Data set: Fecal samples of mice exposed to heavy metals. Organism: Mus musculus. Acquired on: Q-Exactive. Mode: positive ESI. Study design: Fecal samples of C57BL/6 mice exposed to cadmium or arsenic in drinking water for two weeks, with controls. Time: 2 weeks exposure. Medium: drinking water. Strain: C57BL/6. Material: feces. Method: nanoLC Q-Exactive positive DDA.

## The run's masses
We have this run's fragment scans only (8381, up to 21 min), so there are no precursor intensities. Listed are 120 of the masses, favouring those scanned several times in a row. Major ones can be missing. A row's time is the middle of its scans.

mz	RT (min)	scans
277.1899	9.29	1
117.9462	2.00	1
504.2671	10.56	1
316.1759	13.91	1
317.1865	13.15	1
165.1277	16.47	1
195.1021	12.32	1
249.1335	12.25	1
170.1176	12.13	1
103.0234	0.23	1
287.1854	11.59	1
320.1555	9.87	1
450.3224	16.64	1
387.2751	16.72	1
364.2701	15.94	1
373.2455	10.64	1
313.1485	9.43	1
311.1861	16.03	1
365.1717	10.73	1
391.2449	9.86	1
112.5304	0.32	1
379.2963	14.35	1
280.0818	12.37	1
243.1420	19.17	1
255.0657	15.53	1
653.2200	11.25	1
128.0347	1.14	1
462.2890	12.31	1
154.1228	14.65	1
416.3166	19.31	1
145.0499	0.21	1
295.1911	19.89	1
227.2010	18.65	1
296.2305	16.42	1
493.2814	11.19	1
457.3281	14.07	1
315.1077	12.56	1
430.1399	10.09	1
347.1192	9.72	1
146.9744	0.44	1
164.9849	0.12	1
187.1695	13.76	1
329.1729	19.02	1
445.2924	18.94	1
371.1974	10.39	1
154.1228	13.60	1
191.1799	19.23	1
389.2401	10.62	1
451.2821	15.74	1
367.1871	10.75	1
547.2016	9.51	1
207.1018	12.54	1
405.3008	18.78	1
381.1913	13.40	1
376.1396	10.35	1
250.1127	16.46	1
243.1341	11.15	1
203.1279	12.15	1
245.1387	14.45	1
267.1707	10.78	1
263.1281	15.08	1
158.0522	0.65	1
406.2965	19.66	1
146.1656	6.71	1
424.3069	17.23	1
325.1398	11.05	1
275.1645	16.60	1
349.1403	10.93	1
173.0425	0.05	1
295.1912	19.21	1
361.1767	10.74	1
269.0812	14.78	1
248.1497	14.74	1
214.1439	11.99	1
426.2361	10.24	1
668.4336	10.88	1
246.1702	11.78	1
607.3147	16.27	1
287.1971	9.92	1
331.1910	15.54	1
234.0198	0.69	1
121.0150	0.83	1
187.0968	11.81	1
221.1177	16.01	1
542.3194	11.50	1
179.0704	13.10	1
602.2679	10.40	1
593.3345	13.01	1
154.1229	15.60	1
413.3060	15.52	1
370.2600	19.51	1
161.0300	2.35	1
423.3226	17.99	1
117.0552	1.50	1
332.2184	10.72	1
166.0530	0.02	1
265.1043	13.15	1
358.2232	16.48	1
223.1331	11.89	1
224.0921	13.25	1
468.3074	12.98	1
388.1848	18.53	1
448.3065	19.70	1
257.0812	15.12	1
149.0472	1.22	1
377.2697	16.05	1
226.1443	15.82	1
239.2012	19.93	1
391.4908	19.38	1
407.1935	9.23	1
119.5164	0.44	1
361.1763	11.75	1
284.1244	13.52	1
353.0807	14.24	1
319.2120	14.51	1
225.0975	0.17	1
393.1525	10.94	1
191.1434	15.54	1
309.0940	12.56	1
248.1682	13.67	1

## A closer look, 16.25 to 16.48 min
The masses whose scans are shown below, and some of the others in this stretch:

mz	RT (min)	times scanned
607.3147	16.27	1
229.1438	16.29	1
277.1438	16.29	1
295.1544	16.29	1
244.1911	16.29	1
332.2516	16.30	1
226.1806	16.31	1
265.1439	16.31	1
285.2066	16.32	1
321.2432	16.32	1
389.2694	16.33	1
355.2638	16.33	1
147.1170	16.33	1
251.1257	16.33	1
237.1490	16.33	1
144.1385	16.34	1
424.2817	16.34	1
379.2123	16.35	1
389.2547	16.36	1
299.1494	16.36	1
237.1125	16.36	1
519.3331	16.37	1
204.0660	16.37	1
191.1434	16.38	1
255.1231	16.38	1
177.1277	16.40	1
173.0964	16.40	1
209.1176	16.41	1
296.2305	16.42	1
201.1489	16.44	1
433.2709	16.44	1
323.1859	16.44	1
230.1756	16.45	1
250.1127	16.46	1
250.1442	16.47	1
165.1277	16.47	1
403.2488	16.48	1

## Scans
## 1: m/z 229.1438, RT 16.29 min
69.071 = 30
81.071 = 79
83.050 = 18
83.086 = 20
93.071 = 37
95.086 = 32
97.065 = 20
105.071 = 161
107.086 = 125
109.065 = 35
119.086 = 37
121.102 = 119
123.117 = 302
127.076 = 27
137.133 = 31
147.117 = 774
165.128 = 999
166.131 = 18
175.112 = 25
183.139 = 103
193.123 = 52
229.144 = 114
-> C12H20O4, [M+H]+: FA 12:2;O2 or an isomer (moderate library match).
Fragment ions:
  69.071 C5H9+
  81.071 C6H9+
  83.050 C5H7O+
  83.086 C6H11+
  93.071 C7H9+
  95.086 C7H11+
  97.065 C6H9O+
  105.071 C8H9+
  107.086 C8H11+
  109.065 C7H9O+
  119.086 C9H11+
  121.102 C9H13+
  123.117 C9H15+
  127.076 C7H11O2+
  137.133 C10H17+
  147.117 C11H15+
  165.128 C11H17O+
  175.112 C12H15O+
  183.139 C11H19O2+
  193.123 C12H17O2+
  229.144 precursor

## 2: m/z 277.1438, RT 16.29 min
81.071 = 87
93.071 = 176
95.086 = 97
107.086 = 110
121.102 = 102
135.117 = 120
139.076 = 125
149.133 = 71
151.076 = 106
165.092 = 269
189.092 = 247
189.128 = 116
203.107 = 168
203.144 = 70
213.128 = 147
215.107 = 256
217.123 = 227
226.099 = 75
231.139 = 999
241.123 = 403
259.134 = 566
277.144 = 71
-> Composition C16H21O4+; not identified further.
Fragment ions:
  81.071 C6H9+
  93.071 C7H9+
  95.086 C7H11+
  107.086 C8H11+
  121.102 C9H13+
  135.117 C10H15+
  139.076 C8H11O2+
  149.133 C11H17+
  151.076 C9H11O2+
  165.092 C10H13O2+
  189.092 C12H13O2+
  189.128 C13H17O+
  203.107 C13H15O2+
  203.144 C14H19O+
  213.128 C15H17O+
  215.107 C14H15O2+
  217.123 C14H17O2+
  231.139 C15H19O2+
  241.123 C16H17O2+
  259.134 C16H19O3+
  277.144 precursor

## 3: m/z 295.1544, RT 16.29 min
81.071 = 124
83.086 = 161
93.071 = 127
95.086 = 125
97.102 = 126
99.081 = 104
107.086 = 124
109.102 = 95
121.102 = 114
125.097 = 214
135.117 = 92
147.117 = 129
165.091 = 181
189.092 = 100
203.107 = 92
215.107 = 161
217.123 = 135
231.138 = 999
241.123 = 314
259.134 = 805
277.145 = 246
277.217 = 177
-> Ion C16H23O5+, likely [M+H]+ of C16H22O5; structure open.
Fragment ions:
  81.071 C6H9+
  83.086 C6H11+
  93.071 C7H9+
  95.086 C7H11+
  97.102 C7H13+
  99.081 C6H11O+
  107.086 C8H11+
  109.102 C8H13+
  121.102 C9H13+
  125.097 C8H13O+
  135.117 C10H15+
  147.117 C11H15+
  165.091 C10H13O2+
  189.092 C12H13O2+
  203.107 C13H15O2+
  215.107 C14H15O2+
  217.123 C14H17O2+
  231.138 C15H19O2+
  241.123 C16H17O2+
  259.134 C16H19O3+
  277.145 C16H21O4+

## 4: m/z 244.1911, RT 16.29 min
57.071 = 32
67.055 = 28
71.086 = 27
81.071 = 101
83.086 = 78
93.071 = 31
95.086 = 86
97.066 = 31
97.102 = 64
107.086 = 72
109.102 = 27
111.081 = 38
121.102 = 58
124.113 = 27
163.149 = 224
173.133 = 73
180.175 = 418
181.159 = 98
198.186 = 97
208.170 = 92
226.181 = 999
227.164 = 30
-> Ion C13H26NO3+, likely [M+H]+ of C13H25NO3; structure open. Likely class: Fatty Acyls.
Chance of each structure for C13H25NO3 [M+H]+:
  21% 13-amino-13-oxotridecanoic acid, NC(=O)CCCCCCCCCCCC(=O)O (in silico)
  79% other
Fragment ions:
  81.071 C6H9+
  83.086 C6H11+
  95.086 C7H11+
  97.102 C7H13+
  107.086 C8H11+
  121.102 C9H13+
  163.149 C12H19+
  173.133 C13H17+
  180.175 C12H22N+
  181.159 C12H21O+
  198.186 C12H24NO+
  208.170 C13H22NO+
  226.181 C13H24NO2+

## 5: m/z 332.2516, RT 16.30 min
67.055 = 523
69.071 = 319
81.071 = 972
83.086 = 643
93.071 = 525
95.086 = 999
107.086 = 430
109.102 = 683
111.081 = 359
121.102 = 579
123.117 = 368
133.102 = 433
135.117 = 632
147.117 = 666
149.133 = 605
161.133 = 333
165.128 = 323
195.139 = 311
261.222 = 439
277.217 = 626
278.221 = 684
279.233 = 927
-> Precursor loses 3 H2O to 278.221. Fragments with one fitting formula: 123.117 C9H15+, 121.102 C9H13+, 111.081 C7H11O+, 109.102 C8H13+, 107.086 C8H11+, 95.086 C7H11+, 93.071 C7H9+, 83.086 C6H11+, 81.071 C6H9+, 69.071 C5H9+, 67.055 C5H7+.

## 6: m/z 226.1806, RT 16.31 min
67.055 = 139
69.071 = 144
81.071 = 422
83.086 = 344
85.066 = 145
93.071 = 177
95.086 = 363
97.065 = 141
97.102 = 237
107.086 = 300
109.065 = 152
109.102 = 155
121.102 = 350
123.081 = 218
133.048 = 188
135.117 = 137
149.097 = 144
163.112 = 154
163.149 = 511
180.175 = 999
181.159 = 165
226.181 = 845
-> Elutes with scan 4, and together they fit one molecule, C13H25NO3, as [M+H]+ there and [M+H-H2O]+ here. So this ion is probably C13H24NO2+.
Fragment ions:
  67.055 C5H7+
  69.071 C5H9+
  81.071 C6H9+
  83.086 C6H11+
  85.066 C5H9O+
  93.071 C7H9+
  95.086 C7H11+
  97.065 C6H9O+
  97.102 C7H13+
  107.086 C8H11+
  109.065 C7H9O+
  109.102 C8H13+
  121.102 C9H13+
  123.081 C8H11O+
  135.117 C10H15+
  149.097 C10H13O+
  163.112 C11H15O+
  163.149 C12H19+
  180.175 C12H22N+
  181.159 C12H21O+
  226.181 precursor

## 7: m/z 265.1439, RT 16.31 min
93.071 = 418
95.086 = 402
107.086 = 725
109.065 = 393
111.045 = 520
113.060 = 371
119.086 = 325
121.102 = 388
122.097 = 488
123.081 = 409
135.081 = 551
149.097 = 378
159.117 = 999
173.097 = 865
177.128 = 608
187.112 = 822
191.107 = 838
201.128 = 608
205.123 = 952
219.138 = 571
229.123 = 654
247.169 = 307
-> Composition C15H21O4+; not identified further.
Fragment ions:
  93.071 C7H9+
  95.086 C7H11+
  107.086 C8H11+
  109.065 C7H9O+
  111.045 C6H7O2+
  113.060 C6H9O2+
  119.086 C9H11+
  121.102 C9H13+
  123.081 C8H11O+
  135.081 C9H11O+
  149.097 C10H13O+
  159.117 C12H15+
  173.097 C12H13O+
  177.128 C12H17O+
  187.112 C13H15O+
  191.107 C12H15O2+
  201.128 C14H17O+
  205.123 C13H17O2+
  229.123 C15H17O2+

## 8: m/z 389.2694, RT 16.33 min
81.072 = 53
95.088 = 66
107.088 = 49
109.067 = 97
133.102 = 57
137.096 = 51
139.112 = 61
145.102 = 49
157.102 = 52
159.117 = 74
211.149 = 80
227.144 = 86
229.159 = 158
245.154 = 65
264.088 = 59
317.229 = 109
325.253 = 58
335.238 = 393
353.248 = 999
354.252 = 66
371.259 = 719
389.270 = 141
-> Composition C24H37O4+; not identified further.
Fragment ions:
  133.102 C10H13+
  137.096 C9H13O+
  139.112 C9H15O+
  145.102 C11H13+
  157.102 C12H13+
  159.117 C12H15+
  211.149 C16H19+
  227.144 C16H19O+
  229.159 C16H21O+
  245.154 C16H21O2+
  317.229 C24H29+
  325.253 C23H33O+
  335.238 C24H31O+
  353.248 C24H33O2+
  371.259 C24H35O3+
  389.270 precursor

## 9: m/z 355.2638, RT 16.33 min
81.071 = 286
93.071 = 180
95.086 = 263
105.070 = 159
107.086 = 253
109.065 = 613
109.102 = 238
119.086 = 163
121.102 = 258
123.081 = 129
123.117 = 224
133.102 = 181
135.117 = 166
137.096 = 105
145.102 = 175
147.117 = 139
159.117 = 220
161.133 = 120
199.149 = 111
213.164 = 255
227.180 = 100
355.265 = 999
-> Composition C24H35O2+; not identified further.
Fragment ions:
  81.071 C6H9+
  93.071 C7H9+
  95.086 C7H11+
  105.070 C8H9+
  107.086 C8H11+
  109.065 C7H9O+
  109.102 C8H13+
  119.086 C9H11+
  121.102 C9H13+
  123.081 C8H11O+
  123.117 C9H15+
  133.102 C10H13+
  135.117 C10H15+
  137.096 C9H13O+
  145.102 C11H13+
  147.117 C11H15+
  159.117 C12H15+
  161.133 C12H17+
  199.149 C15H19+
  213.164 C16H21+
  227.180 C17H23+
  355.265 precursor

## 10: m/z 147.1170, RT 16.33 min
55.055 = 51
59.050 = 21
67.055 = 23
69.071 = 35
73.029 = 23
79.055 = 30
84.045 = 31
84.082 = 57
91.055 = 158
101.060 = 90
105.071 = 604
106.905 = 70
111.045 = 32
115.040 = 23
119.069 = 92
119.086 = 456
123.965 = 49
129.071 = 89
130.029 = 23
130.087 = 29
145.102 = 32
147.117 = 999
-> Composition C11H15+; not identified further.
Fragment ions:
  55.055 C4H7+
  69.071 C5H9+
  79.055 C6H7+
  91.055 C7H7+
  105.071 C8H9+
  119.086 C9H11+
  147.117 precursor

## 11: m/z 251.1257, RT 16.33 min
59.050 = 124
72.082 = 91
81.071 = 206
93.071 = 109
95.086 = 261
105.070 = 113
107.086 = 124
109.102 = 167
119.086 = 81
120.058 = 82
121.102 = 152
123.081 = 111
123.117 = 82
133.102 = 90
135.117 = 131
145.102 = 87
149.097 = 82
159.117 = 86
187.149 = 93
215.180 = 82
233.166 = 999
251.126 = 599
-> Composition C12H20NaO4+; not identified further. Another ion of the same compound would help confirm this.
Fragment ions:
  59.050 C3H7O+
  81.071 C6H9+
  93.071 C7H9+
  95.086 C7H11+
  105.070 C8H9+
  107.086 C8H11+
  109.102 C8H13+
  119.086 C9H11+
  121.102 C9H13+
  123.081 C8H11O+
  123.117 C9H15+
  133.102 C10H13+
  135.117 C10H15+
  145.102 C11H13+
  149.097 C10H13O+
  159.117 C12H15+
  251.126 precursor

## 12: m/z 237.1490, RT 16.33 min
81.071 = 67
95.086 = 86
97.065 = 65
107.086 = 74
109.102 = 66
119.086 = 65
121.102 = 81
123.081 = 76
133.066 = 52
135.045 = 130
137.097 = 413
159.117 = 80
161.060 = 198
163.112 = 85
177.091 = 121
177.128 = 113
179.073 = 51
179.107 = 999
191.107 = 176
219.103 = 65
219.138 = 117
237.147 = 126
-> Ion C14H21O3+, likely [M+H]+ of C14H20O3; structure open.
Fragment ions:
  81.071 C6H9+
  95.086 C7H11+
  97.065 C6H9O+
  107.086 C8H11+
  109.102 C8H13+
  119.086 C9H11+
  121.102 C9H13+
  123.081 C8H11O+
  133.066 C9H9O+
  135.045 C8H7O2+
  137.097 C9H13O+
  159.117 C12H15+
  163.112 C11H15O+
  177.091 C11H13O2+
  177.128 C12H17O+
  179.107 C11H15O2+
  191.107 C12H15O2+

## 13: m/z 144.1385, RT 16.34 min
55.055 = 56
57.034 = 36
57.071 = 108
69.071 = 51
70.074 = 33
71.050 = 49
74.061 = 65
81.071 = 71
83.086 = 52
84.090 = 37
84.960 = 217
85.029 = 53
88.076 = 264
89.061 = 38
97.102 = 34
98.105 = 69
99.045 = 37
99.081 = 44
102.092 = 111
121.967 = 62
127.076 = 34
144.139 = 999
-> Composition C8H18NO+; not identified further.
Fragment ions:
  55.055 C4H7+
  57.034 C3H5O+
  57.071 C4H9+
  69.071 C5H9+
  71.050 C4H7O+
  74.061 C3H8NO+
  81.071 C6H9+
  83.086 C6H11+
  88.076 C4H10NO+
  97.102 C7H13+
  99.081 C6H11O+
  102.092 C5H12NO+
  144.139 precursor

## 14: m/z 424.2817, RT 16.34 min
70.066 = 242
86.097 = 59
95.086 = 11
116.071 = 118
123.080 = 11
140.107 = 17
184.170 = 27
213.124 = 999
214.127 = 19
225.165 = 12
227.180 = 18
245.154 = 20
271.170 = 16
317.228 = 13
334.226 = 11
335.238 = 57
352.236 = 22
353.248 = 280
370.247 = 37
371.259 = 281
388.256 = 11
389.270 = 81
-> Ion C22H38N3O5+, likely [M+H]+ of C22H37N3O5; structure open.
Fragment ions:
  70.066 C4H8N+
  86.097 C5H12N+
  116.071 C5H10NO2+
  213.124 C10H17N2O3+
  353.248 C22H31N3O+•
  371.259 C22H33N3O2+•

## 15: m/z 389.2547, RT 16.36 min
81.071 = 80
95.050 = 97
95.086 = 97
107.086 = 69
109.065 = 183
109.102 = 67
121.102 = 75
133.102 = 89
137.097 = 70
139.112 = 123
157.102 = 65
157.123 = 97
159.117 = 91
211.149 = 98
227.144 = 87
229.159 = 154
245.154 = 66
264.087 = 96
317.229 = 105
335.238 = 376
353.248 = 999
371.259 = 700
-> Fragments with one fitting formula: 159.117 C12H15+, 157.102 C12H13+, 137.097 C9H13O+, 133.102 C10H13+, 121.102 C9H13+, 109.102 C8H13+, 109.065 C7H9O+, 107.086 C8H11+, 95.086 C7H11+, 95.050 C6H7O+, 81.071 C6H9+.

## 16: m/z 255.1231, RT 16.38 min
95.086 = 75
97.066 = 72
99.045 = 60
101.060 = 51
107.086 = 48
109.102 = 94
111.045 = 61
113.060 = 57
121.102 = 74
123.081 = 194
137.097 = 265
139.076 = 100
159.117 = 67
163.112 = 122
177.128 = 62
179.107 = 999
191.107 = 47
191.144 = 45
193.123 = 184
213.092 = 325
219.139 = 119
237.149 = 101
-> Ion C13H19O5+, likely [M+H]+ of C13H18O5; structure open.
Fragment ions:
  95.086 C7H11+
  97.066 C6H9O+
  99.045 C5H7O2+
  101.060 C5H9O2+
  107.086 C8H11+
  109.102 C8H13+
  111.045 C6H7O2+
  113.060 C6H9O2+
  121.102 C9H13+
  123.081 C8H11O+
  137.097 C9H13O+
  139.076 C8H11O2+
  159.117 C12H15+
  163.112 C11H15O+
  177.128 C12H17O+
  179.107 C11H15O2+
  191.107 C12H15O2+
  193.123 C12H17O2+

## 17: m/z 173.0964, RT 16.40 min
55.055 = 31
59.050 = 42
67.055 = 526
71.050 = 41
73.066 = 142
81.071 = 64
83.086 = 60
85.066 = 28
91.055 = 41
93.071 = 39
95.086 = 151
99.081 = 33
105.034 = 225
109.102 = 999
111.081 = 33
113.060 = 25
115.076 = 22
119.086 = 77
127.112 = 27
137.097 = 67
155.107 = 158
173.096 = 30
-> Best ion formula, uncertain: C12H13O+.

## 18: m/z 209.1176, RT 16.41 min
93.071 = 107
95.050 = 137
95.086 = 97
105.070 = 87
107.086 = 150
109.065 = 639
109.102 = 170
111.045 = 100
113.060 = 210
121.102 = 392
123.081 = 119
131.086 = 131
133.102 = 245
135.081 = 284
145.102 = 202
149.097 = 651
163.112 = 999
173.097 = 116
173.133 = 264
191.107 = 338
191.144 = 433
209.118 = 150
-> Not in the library, but it fragments like a known compound (CC(C(=O)O)=C1CCC2(C)CCC(=O)C(C)C2C1=O) offset by -56.0262 = -C3H4O. Formula C12H16O3, [M+H]+. The scaffold is a hypothesis.
Fragment ions:
  93.071 C7H9+
  95.050 C6H7O+
  95.086 C7H11+
  105.070 C8H9+
  107.086 C8H11+
  109.065 C7H9O+
  121.102 C9H13+
  123.081 C8H11O+
  131.086 C10H11+
  133.102 C10H13+
  135.081 C9H11O+
  145.102 C11H13+
  149.097 C10H13O+
  163.112 C11H15O+
  173.097 C12H13O+
  191.107 C12H15O2+
  209.118 precursor

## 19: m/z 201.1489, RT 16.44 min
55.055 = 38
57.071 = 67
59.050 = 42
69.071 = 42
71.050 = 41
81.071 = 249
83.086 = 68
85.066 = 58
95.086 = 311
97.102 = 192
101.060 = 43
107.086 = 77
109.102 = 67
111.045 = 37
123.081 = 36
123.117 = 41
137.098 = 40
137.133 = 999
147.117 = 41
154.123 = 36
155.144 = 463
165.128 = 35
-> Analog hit: FA 12:1;O | [M+H]+ | delta -14.0157 | -CH2. So [M+H]+ of C11H20O3. Most simply one CH2 fewer (demethylated form or lower homolog), position undetermined. The scaffold is a hypothesis.
Fragment ions:
  55.055 C4H7+
  57.071 C4H9+
  59.050 C3H7O+
  69.071 C5H9+
  71.050 C4H7O+
  81.071 C6H9+
  83.086 C6H11+
  85.066 C5H9O+
  95.086 C7H11+
  97.102 C7H13+
  107.086 C8H11+
  109.102 C8H13+
  123.081 C8H11O+
  123.117 C9H15+
  137.098 C9H13O+
  137.133 C10H17+
  147.117 C11H15+
  155.144 C10H19O+
  165.128 C11H17O+

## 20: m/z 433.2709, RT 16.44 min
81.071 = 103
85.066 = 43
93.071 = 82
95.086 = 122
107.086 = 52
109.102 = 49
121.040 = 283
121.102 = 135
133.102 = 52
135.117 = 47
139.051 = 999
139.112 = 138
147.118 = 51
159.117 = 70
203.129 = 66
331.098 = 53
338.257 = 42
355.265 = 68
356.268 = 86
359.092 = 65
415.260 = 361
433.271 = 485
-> Best ion formula, uncertain: C24H37N2O5+.
Fragment ions:
  81.071 C6H9+
  85.066 C5H9O+
  93.071 C7H9+
  95.086 C7H11+
  107.086 C8H11+
  109.102 C8H13+
  121.040 C6H5N2O+
  121.102 C9H13+
  133.102 C10H13+
  135.117 C10H15+
  139.051 C6H7N2O2+
  139.112 C9H15O+
  147.118 C11H15+
  159.117 C12H15+
  203.129 C10H19O4+
  415.260 C24H35N2O4+
  433.271 precursor

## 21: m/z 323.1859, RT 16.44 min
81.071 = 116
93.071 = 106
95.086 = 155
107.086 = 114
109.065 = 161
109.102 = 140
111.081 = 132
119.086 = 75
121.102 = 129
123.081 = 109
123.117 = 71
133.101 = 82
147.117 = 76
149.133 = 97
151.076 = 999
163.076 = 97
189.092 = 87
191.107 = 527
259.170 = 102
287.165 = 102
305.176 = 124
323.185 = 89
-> Composition C18H27O5+; not identified further.
Fragment ions:
  81.071 C6H9+
  93.071 C7H9+
  95.086 C7H11+
  107.086 C8H11+
  109.065 C7H9O+
  109.102 C8H13+
  111.081 C7H11O+
  119.086 C9H11+
  121.102 C9H13+
  123.081 C8H11O+
  123.117 C9H15+
  133.101 C10H13+
  147.117 C11H15+
  149.133 C11H17+
  151.076 C9H11O2+
  163.076 C10H11O2+
  189.092 C12H13O2+
  191.107 C12H15O2+
  259.170 C17H23O2+
  287.165 C18H23O3+
  305.176 C18H25O4+
  323.185 precursor

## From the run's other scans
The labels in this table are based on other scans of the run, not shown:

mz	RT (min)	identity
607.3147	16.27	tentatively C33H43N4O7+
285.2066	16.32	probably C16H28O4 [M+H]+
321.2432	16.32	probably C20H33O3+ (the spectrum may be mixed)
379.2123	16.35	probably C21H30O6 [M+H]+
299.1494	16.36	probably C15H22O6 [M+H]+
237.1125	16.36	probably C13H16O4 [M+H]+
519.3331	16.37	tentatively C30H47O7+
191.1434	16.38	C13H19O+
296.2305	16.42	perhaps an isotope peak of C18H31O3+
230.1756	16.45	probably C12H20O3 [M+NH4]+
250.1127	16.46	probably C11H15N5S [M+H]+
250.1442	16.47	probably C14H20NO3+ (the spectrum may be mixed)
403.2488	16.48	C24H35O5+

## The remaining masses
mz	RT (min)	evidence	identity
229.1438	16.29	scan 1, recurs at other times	tentatively FA 12:2;O2 or an isomer, C12H20O4 [M+H]+ (perhaps background, or a peak's tail)
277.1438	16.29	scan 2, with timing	probably [M+H-H2O]+ of the molecule that gives 295.1544 (C16H22O5)
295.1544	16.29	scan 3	probably C16H22O5 [M+H]+
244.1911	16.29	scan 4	probably C13H25NO3 [M+H]+
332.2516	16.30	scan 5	unknown
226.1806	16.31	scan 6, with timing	probably [M+H-H2O]+ of the molecule that gives 244.1911 (C13H25NO3)
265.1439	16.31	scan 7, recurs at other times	C15H21O4+ (perhaps background, or a peak's tail)
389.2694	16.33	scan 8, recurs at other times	C24H37O4+ (perhaps background, or a peak's tail)
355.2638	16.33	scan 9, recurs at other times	C24H35O2+ (perhaps background, or a peak's tail)
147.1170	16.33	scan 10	C11H15+
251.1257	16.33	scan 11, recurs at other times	probably C12H20NaO4+ (perhaps background, or a peak's tail)
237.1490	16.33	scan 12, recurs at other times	probably C14H20O3 [M+H]+ (perhaps background, or a peak's tail)
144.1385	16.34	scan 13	C8H18NO+
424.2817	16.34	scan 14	probably C22H37N3O5 [M+H]+
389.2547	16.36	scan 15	unknown
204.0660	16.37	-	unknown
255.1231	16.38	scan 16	probably C13H18O5 [M+H]+
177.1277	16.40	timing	probably [M+H-2H2O]+ of the molecule that gives 230.1756 (C12H20O3)
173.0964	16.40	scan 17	tentatively C12H13O+
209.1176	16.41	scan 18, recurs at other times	probably C12H16O3 [M+H]+ (perhaps background, or a peak's tail)
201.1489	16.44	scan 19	probably C11H20O3 [M+H]+
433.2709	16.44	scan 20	tentatively C24H37N2O5+
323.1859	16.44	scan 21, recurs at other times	C18H27O5+ (perhaps background, or a peak's tail)
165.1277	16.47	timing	probably [M+H-2H2O]+ of the molecule that gives 201.1489 (C11H20O3)

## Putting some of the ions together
- At 16.29 min, 2 masses probably come from one molecule, C16H22O5: 295.1544 [M+H]+ and 277.1438 [M+H-H2O]+.
- At 16.29 min, 2 masses probably come from one molecule, C13H25NO3: 244.1911 [M+H]+ and 226.1806 [M+H-H2O]+.
- At 16.44 min, 2 masses probably come from one molecule, C11H20O3: 201.1489 [M+H]+ and 165.1277 [M+H-2H2O]+.
- At 16.45 min, 2 masses probably come from one molecule, C12H20O3: 230.1756 [M+NH4]+ and 177.1277 [M+H-2H2O]+.